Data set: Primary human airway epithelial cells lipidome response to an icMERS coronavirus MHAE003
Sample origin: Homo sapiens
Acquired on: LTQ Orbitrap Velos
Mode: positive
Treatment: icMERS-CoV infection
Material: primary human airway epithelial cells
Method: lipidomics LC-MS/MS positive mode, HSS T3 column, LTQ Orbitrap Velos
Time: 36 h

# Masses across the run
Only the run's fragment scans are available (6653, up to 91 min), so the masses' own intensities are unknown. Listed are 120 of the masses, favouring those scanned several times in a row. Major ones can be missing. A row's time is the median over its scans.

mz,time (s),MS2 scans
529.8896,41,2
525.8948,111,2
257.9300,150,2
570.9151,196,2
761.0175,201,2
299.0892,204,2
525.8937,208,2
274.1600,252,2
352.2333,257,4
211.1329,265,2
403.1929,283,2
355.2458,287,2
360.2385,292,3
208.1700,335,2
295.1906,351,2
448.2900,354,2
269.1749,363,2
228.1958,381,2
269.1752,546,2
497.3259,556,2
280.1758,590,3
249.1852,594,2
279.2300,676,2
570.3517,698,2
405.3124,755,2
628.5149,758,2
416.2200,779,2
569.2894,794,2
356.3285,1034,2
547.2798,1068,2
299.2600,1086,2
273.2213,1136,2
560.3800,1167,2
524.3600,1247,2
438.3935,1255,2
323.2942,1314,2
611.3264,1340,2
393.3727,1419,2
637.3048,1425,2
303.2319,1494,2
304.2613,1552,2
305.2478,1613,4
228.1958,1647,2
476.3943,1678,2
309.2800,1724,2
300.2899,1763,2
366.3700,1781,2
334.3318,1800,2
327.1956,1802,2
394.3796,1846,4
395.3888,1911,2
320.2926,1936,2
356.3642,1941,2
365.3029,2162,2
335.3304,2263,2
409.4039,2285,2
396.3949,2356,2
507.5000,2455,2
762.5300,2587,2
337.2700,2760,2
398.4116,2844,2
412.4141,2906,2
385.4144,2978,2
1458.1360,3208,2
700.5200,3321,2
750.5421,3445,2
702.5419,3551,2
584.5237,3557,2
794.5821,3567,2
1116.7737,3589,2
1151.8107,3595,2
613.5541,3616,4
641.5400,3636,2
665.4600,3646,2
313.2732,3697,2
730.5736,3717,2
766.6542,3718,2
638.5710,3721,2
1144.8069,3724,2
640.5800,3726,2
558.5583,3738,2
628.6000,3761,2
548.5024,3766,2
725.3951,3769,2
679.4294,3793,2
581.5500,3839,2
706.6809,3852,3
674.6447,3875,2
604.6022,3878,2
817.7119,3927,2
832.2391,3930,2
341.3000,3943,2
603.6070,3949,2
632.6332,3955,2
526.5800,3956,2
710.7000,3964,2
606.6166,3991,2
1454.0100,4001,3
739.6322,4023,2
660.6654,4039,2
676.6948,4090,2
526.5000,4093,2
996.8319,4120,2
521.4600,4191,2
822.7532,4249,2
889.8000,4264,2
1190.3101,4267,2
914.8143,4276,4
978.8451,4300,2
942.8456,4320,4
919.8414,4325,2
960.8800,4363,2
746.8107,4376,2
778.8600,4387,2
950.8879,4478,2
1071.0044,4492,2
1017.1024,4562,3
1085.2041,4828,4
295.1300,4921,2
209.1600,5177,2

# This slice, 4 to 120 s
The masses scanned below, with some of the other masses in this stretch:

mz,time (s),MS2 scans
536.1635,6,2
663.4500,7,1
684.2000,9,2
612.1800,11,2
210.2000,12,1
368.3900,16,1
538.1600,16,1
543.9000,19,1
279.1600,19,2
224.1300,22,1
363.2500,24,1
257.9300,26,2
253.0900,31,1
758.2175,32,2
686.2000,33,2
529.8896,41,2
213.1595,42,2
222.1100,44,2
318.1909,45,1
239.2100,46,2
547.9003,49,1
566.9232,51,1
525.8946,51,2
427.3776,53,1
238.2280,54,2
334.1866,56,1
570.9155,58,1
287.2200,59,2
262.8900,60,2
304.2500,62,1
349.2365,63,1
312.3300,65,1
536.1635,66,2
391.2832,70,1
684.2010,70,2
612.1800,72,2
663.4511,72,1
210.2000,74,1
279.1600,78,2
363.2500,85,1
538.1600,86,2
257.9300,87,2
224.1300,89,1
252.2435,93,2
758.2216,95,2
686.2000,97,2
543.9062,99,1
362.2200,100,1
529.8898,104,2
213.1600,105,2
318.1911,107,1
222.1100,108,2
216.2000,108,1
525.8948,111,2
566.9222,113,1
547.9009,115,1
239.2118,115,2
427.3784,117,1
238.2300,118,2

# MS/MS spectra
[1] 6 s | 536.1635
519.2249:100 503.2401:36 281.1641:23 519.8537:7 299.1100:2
Ion formula probably C26H26F4N3O3S+. A better scan would help confirm this. Much of the strong signal is not assigned to this ion.

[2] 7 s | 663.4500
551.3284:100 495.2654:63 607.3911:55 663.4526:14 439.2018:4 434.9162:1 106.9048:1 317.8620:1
Likely Tris(2,4-di-tert-butylphenyl)phosphate, CC(C)(C)c1ccc(OP(=O)(Oc2ccc(C(C)(C)C)cc2C(C)(C)C)Oc2ccc(C(C)(C)C)cc2C(C)(C)C)c(C(C)(C)C)c1 (C42H63O4P, [M+H]+). (p = 0.80).
Annotated peaks: 663.4526: C42H64O4P+ (precursor); 607.3911: C38H56O4P+ loss of C4H8; 551.3284: C34H48O4P+ loss of C8H16; 495.2654: C30H40O4P+ loss of C12H24
Structure candidates for C42H63O4P [M+H]+, most likely first: Tris(2,4-di-tert-butylphenyl)phosphate, CC(C)(C)c1ccc(OP(=O)(Oc2ccc(C(C)(C)C)cc2C(C)(C)C)Oc2ccc(C(C)(C)C)cc2C(C)(C)C)c(C(C)(C)C)c1, p=0.80; tris(3,5-ditert-butylphenyl) phosphate, CC(C)(C)c1cc(OP(=O)(Oc2cc(C(C)(C)C)cc(C(C)(C)C)c2)Oc2cc(C(C)(C)C)cc(C(C)(C)C)c2)cc(C(C)(C)C)c1, p=0.04; other, p=0.16

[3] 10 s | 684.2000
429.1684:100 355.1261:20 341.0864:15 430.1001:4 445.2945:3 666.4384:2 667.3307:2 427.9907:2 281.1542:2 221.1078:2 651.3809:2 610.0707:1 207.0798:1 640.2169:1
Reads as siloxane background ion. A better scan would help confirm this. (p = 0.93)

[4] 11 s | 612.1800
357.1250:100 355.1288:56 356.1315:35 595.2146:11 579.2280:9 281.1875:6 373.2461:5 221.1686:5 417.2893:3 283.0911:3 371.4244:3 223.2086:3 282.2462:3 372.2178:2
Reads as siloxane background ion. A better scan would help confirm this. (p = 0.93)

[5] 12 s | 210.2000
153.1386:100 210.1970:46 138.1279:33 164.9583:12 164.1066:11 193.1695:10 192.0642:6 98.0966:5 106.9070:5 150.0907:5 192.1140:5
Not annotated.

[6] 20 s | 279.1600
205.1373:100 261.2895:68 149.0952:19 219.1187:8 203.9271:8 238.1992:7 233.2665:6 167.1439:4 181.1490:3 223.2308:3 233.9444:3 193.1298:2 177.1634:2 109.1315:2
Ion formula C16H23O4+; adduct and structure open. A better scan would help confirm this. Much of the strong signal is not assigned to this ion.

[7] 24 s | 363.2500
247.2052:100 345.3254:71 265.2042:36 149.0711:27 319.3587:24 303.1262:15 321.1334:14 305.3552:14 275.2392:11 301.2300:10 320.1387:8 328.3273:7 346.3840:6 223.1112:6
Ion formula probably C20H36NaO4+. A better scan would help confirm this. Much of the strong signal is not assigned to this ion.

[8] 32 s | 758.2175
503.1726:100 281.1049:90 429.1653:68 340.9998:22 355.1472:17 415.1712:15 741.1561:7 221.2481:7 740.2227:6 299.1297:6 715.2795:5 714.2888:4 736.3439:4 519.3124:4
Reads as siloxane background ion. A better scan would help confirm this. (p = 0.93)

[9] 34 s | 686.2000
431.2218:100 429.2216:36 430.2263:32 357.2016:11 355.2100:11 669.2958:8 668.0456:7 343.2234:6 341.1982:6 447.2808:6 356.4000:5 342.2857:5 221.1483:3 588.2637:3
Reads as siloxane background ion. A better scan would help confirm this. (p = 0.93)

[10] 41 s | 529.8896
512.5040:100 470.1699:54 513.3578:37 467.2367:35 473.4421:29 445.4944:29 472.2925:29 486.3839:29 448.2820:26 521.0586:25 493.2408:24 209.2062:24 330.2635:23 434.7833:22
Reads as inorganic or metal-containing ion. A better scan would help confirm this. (p = 0.78)

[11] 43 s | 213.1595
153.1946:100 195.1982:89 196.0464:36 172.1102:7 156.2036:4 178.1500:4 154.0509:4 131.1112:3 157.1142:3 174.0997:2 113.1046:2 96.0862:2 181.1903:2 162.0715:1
Ion formula C11H21N2O2+; adduct and structure open. A better scan would help confirm this. Much of the strong signal is not assigned to this ion.

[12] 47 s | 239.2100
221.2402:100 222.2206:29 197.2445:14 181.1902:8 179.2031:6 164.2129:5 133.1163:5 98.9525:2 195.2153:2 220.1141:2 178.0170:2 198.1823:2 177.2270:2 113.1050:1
Ion formula C14H27N2O+; adduct and structure open. A better scan would help confirm this. Much of the strong signal is not assigned to this ion.

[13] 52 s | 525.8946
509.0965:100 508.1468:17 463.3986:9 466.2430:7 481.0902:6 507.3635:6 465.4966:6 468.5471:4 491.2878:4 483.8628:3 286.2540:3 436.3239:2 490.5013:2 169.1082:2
Reads as inorganic or metal-containing ion. A better scan would help confirm this. (p = 0.78)

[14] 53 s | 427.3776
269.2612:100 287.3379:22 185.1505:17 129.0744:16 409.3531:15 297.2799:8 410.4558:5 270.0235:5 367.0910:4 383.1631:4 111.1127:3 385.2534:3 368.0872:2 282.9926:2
Ion formula probably C26H51O4+. A better scan would help confirm this. Much of the strong signal is not assigned to this ion.

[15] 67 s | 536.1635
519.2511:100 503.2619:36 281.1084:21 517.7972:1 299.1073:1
Reads as siloxane background ion. A better scan would help confirm this. (p = 0.93)

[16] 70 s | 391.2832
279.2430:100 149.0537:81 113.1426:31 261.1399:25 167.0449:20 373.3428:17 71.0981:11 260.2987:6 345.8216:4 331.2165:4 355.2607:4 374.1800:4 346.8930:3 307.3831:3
Ion formula probably C24H39O4+. A better scan would help confirm this. Much of the strong signal is not assigned to this ion.

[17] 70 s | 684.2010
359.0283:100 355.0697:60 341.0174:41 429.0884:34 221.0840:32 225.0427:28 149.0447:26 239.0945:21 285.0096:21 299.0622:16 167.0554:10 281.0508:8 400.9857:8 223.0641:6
Reads as siloxane background ion. (p = 0.95)

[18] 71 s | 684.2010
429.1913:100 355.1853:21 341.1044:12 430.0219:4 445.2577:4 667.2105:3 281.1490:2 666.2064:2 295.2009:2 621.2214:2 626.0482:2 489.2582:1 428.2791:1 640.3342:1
Reads as siloxane background ion. A better scan would help confirm this. (p = 0.93)

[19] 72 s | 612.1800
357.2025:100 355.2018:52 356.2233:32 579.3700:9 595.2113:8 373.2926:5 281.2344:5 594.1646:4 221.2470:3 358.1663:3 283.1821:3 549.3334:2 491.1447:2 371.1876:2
Reads as siloxane background ion. A better scan would help confirm this. (p = 0.93)

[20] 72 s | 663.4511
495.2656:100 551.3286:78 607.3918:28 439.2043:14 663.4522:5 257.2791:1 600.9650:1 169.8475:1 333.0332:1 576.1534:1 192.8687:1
Likely Tris(2,4-di-tert-butylphenyl)phosphate, CC(C)(C)c1ccc(OP(=O)(Oc2ccc(C(C)(C)C)cc2C(C)(C)C)Oc2ccc(C(C)(C)C)cc2C(C)(C)C)c(C(C)(C)C)c1 (C42H63O4P, [M+H]+). (p = 0.80).
Annotated peaks: 663.4522: C42H64O4P+ (precursor); 607.3918: C38H56O4P+ loss of C4H8; 551.3286: C34H48O4P+ loss of C8H16; 495.2656: C30H40O4P+ loss of C12H24; 439.2043: C26H32O4P+
Structure candidates for C42H63O4P [M+H]+, most likely first: Tris(2,4-di-tert-butylphenyl)phosphate, CC(C)(C)c1ccc(OP(=O)(Oc2ccc(C(C)(C)C)cc2C(C)(C)C)Oc2ccc(C(C)(C)C)cc2C(C)(C)C)c(C(C)(C)C)c1, p=0.80; tris(3,5-ditert-butylphenyl) phosphate, CC(C)(C)c1cc(OP(=O)(Oc2cc(C(C)(C)C)cc(C(C)(C)C)c2)Oc2cc(C(C)(C)C)cc(C(C)(C)C)c2)cc(C(C)(C)C)c1, p=0.04; other, p=0.16

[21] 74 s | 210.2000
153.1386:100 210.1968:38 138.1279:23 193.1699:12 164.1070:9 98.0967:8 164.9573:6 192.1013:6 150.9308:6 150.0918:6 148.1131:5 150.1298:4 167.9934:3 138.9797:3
No annotation.

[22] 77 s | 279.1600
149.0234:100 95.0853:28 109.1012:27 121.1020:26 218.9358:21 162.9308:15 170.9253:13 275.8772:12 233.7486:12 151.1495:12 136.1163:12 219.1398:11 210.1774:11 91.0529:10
C16H23O4+; most likely C16H22O4 as [M+H]+. No structure assigned. (p = 0.88).
Annotated peaks: 219.1398: C14H19O2+ loss of C2H4O2; 149.0234: C8H5O3+ loss of C8H18O; 121.1020: C9H13+ loss of C7H10O4; 109.1012: C8H13+ loss of C8H10O4; 95.0853: C7H11+ loss of C9H12O4
Structure candidates for C16H22O4 [M+H]+, most likely first: Dibutyl phthalate, CCCCOC(=O)c1ccccc1C(=O)OCCCC, p=0.13; other, p=0.87

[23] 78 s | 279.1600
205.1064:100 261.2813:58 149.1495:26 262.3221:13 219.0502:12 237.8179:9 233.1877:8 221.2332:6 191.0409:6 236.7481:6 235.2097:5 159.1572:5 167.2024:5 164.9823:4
Ion formula probably C16H23O4+. A better scan would help confirm this. Much of the strong signal is not assigned to this ion.

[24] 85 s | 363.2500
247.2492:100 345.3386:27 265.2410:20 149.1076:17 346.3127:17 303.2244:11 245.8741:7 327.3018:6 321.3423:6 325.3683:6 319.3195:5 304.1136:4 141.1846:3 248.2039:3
Ion formula probably C22H35O4+. A better scan would help confirm this. Much of the strong signal is not assigned to this ion.

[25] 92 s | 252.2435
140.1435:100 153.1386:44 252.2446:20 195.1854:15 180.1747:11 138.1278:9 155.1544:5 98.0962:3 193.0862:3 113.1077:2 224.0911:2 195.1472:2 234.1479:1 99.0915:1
C15H30N3+; most likely C15H29N3 as [M+H]+. No structure assigned. (p = 0.98).
Annotated peaks: 252.2446: C15H30N3+ (precursor); 195.1854: C12H23N2+ loss of C3H7N; 180.1747: C12H22N+ loss of C3H8N2; 155.1544: C9H19N2+ loss of C6H11N; 153.1386: C9H17N2+ loss of C6H13N; 140.1435: C9H18N+ loss of C6H12N2; 138.1278: C9H16N+ loss of C6H14N2

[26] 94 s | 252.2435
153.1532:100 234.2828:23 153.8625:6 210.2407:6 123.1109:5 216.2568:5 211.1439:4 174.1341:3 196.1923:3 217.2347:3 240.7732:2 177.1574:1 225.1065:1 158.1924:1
Ion formula C15H30N3+; adduct and structure open. A better scan would help confirm this. Much of the strong signal is not assigned to this ion.

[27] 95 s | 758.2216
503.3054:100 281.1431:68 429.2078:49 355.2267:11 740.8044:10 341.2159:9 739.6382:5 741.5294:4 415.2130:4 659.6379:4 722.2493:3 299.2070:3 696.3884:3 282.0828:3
Reads as siloxane background ion. A better scan would help confirm this. (p = 0.93)

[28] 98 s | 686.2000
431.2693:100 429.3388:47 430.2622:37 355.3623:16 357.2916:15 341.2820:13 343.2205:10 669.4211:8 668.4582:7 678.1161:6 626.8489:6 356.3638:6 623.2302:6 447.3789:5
Reads as siloxane background ion. A better scan would help confirm this. (p = 0.93)

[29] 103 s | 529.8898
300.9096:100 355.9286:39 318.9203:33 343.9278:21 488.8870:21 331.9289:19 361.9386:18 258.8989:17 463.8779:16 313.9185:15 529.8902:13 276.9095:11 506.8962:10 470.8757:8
Reads as inorganic or metal-containing ion. (p = 0.80)

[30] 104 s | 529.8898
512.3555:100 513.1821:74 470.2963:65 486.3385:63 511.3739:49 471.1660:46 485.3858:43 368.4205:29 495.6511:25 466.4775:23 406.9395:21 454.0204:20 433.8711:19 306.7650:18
Reads as inorganic or metal-containing ion. A better scan would help confirm this. (p = 0.78)

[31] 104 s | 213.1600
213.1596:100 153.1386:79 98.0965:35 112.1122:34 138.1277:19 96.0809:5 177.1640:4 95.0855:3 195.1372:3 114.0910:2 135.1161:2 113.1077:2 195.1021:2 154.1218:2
C11H21N2O2+; most likely C11H20N2O2 as [M+H]+. No structure assigned. (p = 0.89).
Annotated peaks: 213.1596: C11H21N2O2+ (precursor); 153.1386: C9H17N2+ loss of C2H4O2; 138.1277: C9H16N+ loss of C2H5NO2; 112.1122: C7H14N+ loss of C4H7NO2; 98.0965: C6H12N+ loss of C5H9NO2; 96.0809: C6H10N+ loss of C5H11NO2

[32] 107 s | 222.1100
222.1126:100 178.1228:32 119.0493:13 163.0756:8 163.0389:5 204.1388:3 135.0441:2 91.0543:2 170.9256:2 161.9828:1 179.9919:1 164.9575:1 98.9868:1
C12H16NO3+; most likely C12H15NO3 as [M+H]+. No structure assigned. (p = 0.87).
Annotated peaks: 222.1126: C12H16NO3+ (precursor); 178.1228: C11H16NO+ loss of CO2; 163.0756: C10H11O2+ loss of C2H5NO; 163.0389: C9H7O3+ loss of C3H9N; 135.0441: C8H7O2+ loss of C4H9NO; 119.0493: C8H7O+ loss of C4H9NO2; 91.0543: C7H7+ loss of C5H9NO3

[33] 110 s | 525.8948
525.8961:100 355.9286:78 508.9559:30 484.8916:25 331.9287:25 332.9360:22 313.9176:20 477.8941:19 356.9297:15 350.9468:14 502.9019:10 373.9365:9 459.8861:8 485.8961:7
Reads as inorganic or metal-containing ion. (p = 0.80)

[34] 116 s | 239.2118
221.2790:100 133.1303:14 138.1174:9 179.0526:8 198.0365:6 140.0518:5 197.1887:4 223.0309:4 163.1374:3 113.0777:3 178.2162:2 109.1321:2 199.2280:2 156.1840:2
Ion formula C14H27N2O+; adduct and structure open. A better scan would help confirm this. Much of the strong signal is not assigned to this ion.

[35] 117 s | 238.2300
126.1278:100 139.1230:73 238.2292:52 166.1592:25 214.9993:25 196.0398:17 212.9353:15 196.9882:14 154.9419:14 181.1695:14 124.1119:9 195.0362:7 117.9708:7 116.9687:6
Not annotated.

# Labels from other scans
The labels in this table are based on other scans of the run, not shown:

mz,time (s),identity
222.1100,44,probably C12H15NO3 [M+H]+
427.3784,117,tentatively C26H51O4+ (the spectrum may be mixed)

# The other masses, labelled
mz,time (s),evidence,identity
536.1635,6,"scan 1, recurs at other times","tentatively C26H26F4N3O3S+ (the spectrum may be mixed) (perhaps background, or a peak's tail)"
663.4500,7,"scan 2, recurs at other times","likely Tris(2,4-di-tert-butylphenyl)phosphate, C42H63O4P [M+H]+, usually a lab contaminant (perhaps background, or a peak's tail)"
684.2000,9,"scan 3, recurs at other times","probably a siloxane background ion (perhaps background, or a peak's tail)"
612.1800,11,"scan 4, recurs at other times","probably a siloxane background ion (perhaps background, or a peak's tail)"
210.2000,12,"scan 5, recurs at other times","no label (perhaps background, or a peak's tail)"
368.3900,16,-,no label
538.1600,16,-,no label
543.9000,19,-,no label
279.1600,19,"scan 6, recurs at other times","probably C16H23O4+ (the spectrum may be mixed) (perhaps background, or a peak's tail)"
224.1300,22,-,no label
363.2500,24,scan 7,tentatively C20H36NaO4+ (the spectrum may be mixed)
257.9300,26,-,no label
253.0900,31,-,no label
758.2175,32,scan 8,probably a siloxane background ion
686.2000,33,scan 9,probably a siloxane background ion
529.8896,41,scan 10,probably an inorganic or metal-containing ion
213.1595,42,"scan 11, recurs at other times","probably C11H21N2O2+ (the spectrum may be mixed) (perhaps background, or a peak's tail)"
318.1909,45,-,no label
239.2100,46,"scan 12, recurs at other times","probably C14H27N2O+ (the spectrum may be mixed) (perhaps background, or a peak's tail)"
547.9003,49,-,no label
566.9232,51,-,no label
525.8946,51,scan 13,probably an inorganic or metal-containing ion
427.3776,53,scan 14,tentatively C26H51O4+ (the spectrum may be mixed)
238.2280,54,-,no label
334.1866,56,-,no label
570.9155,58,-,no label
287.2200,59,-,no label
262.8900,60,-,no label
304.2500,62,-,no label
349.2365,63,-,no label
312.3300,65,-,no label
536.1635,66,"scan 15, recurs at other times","probably a siloxane background ion (perhaps background, or a peak's tail)"
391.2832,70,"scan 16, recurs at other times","tentatively C24H39O4+ (the spectrum may be mixed) (perhaps background, or a peak's tail)"
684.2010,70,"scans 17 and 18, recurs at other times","probably a siloxane background ion (perhaps background, or a peak's tail)"
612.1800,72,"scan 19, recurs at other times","probably a siloxane background ion (perhaps background, or a peak's tail)"
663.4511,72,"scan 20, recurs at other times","likely Tris(2,4-di-tert-butylphenyl)phosphate, C42H63O4P [M+H]+, usually a lab contaminant (perhaps background, or a peak's tail)"
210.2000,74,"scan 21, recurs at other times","no label (perhaps background, or a peak's tail)"
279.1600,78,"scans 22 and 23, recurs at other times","probably C16H22O4 [M+H]+ (perhaps background, or a peak's tail)"
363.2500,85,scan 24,tentatively C22H35O4+ (the spectrum may be mixed)
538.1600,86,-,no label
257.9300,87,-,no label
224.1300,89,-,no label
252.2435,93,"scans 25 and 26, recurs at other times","probably C15H29N3 [M+H]+ (perhaps background, or a peak's tail)"
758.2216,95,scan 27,probably a siloxane background ion
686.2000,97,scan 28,probably a siloxane background ion
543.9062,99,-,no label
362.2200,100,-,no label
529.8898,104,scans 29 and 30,probably an inorganic or metal-containing ion
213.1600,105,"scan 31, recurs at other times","probably C11H20N2O2 [M+H]+ (perhaps background, or a peak's tail)"
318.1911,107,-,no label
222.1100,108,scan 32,probably C12H15NO3 [M+H]+
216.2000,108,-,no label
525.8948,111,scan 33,probably an inorganic or metal-containing ion
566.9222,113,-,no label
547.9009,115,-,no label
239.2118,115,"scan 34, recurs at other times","probably C14H27N2O+ (the spectrum may be mixed) (perhaps background, or a peak's tail)"
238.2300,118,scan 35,no label